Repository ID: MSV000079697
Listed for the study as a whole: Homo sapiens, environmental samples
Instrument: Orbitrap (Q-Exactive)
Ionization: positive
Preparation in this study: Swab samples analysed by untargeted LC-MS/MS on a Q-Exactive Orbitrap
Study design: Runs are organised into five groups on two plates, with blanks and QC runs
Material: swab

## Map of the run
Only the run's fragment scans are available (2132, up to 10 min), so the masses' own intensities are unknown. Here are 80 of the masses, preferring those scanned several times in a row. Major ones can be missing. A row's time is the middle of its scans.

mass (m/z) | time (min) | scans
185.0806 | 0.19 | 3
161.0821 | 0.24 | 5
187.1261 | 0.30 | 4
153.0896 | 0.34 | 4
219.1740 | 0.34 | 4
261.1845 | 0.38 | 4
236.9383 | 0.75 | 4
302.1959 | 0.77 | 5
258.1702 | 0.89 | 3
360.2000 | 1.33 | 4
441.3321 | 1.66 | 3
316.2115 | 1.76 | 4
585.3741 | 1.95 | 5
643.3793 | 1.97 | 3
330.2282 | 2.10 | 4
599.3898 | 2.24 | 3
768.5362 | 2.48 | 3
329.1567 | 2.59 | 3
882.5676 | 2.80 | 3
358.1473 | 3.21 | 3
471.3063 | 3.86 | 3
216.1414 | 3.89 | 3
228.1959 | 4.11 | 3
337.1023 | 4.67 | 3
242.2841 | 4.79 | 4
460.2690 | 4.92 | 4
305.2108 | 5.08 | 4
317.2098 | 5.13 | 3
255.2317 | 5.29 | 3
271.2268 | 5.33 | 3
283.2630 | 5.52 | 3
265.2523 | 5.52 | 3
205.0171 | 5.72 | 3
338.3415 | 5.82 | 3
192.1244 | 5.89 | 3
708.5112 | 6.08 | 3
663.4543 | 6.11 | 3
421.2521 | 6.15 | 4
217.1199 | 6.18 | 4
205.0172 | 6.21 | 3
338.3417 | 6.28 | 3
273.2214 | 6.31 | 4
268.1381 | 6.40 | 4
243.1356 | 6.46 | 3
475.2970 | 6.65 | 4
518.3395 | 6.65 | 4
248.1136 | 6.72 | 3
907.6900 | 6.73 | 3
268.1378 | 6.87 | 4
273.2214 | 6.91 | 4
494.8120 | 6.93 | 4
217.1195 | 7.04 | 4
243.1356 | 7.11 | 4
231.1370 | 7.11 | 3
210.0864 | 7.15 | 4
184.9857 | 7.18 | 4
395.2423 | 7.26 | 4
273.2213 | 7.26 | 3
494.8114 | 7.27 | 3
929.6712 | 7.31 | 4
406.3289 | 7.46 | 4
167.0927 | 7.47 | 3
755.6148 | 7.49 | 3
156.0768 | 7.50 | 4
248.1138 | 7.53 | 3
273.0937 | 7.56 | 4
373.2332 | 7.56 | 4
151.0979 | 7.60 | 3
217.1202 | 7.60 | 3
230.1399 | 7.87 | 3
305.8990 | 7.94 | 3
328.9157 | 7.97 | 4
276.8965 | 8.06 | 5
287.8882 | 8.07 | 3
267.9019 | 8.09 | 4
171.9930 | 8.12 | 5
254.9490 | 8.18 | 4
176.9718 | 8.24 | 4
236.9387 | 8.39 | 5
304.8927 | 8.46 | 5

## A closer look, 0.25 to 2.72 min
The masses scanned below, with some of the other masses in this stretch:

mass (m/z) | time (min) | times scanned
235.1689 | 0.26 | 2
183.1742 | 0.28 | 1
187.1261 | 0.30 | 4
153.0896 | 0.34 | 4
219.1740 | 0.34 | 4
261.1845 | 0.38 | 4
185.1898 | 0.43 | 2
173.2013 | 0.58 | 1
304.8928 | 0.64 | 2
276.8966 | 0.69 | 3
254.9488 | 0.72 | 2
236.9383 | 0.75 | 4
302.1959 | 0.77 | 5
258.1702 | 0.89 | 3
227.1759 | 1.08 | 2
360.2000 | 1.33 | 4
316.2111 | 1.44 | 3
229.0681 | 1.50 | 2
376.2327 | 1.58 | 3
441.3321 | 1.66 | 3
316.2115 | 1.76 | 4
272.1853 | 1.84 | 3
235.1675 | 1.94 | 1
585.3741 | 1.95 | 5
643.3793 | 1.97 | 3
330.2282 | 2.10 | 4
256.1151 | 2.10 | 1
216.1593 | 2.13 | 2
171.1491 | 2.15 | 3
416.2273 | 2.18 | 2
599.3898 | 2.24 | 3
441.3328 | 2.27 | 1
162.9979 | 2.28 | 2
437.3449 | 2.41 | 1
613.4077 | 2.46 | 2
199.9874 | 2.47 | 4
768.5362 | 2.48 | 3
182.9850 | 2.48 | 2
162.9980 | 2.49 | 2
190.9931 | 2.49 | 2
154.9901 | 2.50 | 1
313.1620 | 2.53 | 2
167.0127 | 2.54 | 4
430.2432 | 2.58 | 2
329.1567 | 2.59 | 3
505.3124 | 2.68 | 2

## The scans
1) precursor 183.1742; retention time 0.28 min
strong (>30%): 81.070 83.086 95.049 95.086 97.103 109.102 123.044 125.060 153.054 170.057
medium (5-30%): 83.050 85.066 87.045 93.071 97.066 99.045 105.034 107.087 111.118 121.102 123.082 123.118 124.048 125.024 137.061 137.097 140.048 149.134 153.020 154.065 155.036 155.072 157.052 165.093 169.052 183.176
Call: Ion C12H23O+, likely [M+H]+ of C12H22O; structure open. Some main peaks are unassigned, so the spectrum may be mixed.

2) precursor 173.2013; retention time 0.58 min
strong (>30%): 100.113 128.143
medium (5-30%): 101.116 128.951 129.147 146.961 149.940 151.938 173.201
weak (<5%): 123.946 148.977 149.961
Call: Ion C10H25N2+, likely [M+H]+ of C10H24N2; structure open. Likely class: Organonitrogen compounds. This scan alone may not settle the call.
Peak formulas, by exact mass:
173.201 C10H25N2+ (precursor)
128.143 C8H18N+ (C2H7N lost)
100.113 C6H14N+ (C4H11N lost)

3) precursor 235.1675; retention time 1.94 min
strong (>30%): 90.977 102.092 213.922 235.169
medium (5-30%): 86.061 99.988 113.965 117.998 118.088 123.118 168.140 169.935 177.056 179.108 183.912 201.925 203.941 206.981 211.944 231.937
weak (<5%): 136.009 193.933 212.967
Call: Low-mass fragments fit 123.118 C9H15+, 102.092 C5H12NO+. No confident formula. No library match.

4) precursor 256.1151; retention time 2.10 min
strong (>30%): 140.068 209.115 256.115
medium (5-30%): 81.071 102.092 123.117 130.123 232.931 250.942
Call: Tentative composition C10H19NNaO5+. This ion alone may not settle the call.
Peak formulas, by exact mass:
256.115 C10H19NNaO5+ (precursor)
140.068 C5H11NNaO2+ (C5H8O3 lost)
130.123 C7H16NO+ (C3H3NaO4 lost)
123.117 C9H15+ (CH4NNaO5 lost)
102.092 C5H12NO+ (C5H7NaO4 lost)

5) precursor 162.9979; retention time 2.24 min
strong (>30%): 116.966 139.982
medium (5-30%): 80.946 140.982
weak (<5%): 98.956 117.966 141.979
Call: Reads as inorganic or metal-containing ion.

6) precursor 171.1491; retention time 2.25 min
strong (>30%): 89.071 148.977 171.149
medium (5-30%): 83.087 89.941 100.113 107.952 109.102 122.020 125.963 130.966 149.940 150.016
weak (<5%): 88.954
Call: Ion formula C9H19N2O+; adduct and structure open. This scan alone may not settle the call. Some main peaks are unassigned, so the spectrum may be mixed.

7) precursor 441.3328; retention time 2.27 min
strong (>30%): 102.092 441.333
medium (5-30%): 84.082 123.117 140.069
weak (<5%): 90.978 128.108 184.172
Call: Low-mass fragments fit 123.117 C9H15+, 102.092 C5H12NO+. No confident formula. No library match.

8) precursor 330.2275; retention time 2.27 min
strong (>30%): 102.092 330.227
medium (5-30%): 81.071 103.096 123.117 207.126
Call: Ion C17H32NO5+, likely [M+H]+ of C17H31NO5; structure open. Likely class: Fatty Acyls. This scan alone may not settle the call.
Peak formulas, by exact mass:
330.227 C17H32NO5+ (precursor)
123.117 C9H15+
102.092 C5H12NO+
81.071 C6H9+
Chance of each structure for C17H31NO5 [M+H]+:
CCOC(=O)CCC(=O)OC1CC(C)(C)N(CCO)C(C)(C)C1 (in silico) (16%)
CCOC(=O)CCC(=O)OC(C)N1C(C)(C)CC(O)CC1(C)C (3%)
something else (81%)

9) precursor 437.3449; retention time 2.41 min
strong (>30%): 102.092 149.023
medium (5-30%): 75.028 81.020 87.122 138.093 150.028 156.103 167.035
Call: Tentative composition C26H46NO4+. Likely class: Benzene and substituted derivatives. The selected precursor is its M+1 isotope peak.

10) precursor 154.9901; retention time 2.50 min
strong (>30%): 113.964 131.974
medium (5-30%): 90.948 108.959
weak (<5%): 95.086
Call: Reads as inorganic or metal-containing ion.

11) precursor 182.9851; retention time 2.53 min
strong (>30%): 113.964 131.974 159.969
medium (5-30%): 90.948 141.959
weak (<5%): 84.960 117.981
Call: Reads as inorganic or metal-containing ion.

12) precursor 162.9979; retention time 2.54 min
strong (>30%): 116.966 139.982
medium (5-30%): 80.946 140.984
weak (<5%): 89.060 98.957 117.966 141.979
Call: Reads as inorganic or metal-containing ion.

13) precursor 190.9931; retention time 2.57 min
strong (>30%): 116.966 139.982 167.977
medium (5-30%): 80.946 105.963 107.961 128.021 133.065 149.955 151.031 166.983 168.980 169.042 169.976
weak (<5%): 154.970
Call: Reads as inorganic or metal-containing ion.

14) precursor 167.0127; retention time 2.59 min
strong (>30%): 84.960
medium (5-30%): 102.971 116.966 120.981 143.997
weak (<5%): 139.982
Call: Reads as inorganic or metal-containing ion.

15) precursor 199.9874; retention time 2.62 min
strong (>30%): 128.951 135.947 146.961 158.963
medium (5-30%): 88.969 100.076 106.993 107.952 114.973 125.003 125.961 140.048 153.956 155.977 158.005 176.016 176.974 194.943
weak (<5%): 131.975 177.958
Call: Reads as inorganic or metal-containing ion.

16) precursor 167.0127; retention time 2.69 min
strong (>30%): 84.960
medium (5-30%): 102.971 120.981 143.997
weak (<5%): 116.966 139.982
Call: Reads as inorganic or metal-containing ion.

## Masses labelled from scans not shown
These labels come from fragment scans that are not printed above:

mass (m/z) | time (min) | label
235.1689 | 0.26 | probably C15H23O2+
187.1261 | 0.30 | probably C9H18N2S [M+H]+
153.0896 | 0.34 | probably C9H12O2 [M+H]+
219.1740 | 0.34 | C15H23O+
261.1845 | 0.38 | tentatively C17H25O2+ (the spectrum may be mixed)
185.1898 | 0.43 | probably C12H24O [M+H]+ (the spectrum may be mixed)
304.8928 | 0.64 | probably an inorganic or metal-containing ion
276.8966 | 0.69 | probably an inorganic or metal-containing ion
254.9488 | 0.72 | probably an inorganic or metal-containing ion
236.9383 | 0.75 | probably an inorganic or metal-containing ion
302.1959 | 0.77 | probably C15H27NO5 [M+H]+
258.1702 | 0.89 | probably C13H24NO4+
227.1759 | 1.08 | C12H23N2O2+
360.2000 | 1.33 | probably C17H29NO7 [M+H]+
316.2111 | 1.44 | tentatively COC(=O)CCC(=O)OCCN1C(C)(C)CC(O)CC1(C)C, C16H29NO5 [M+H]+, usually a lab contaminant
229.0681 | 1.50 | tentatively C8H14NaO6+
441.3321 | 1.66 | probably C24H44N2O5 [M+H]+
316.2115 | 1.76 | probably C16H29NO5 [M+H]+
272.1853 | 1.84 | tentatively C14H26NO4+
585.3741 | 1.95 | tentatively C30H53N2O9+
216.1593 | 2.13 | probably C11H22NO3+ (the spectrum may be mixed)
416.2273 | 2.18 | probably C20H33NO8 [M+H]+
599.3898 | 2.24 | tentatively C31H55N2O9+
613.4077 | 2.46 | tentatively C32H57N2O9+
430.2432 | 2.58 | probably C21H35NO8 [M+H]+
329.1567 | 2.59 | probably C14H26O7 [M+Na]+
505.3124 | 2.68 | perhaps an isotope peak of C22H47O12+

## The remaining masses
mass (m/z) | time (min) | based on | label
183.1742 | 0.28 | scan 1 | probably C12H22O [M+H]+ (the spectrum may be mixed)
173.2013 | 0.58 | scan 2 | probably C10H24N2 [M+H]+
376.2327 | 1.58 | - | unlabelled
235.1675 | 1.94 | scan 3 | unlabelled
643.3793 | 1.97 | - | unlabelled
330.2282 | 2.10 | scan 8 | probably C17H31NO5 [M+H]+
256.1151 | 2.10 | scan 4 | tentatively C10H19NNaO5+
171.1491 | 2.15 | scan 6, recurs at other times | probably C9H19N2O+ (the spectrum may be mixed) (perhaps background, or a peak's tail)
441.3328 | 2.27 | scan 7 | unlabelled
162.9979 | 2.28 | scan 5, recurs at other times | probably an inorganic or metal-containing ion (perhaps background, or a peak's tail)
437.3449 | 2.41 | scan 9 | perhaps an isotope peak of C26H46NO4+
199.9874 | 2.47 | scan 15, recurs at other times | probably an inorganic or metal-containing ion (perhaps background, or a peak's tail)
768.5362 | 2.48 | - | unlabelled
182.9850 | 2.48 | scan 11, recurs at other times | probably an inorganic or metal-containing ion (perhaps background, or a peak's tail)
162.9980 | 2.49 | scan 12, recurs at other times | probably an inorganic or metal-containing ion (perhaps background, or a peak's tail)
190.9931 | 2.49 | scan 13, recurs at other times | probably an inorganic or metal-containing ion (perhaps background, or a peak's tail)
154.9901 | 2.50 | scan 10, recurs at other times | probably an inorganic or metal-containing ion (perhaps background, or a peak's tail)
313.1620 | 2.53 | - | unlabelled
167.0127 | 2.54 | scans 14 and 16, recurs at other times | probably an inorganic or metal-containing ion (perhaps background, or a peak's tail)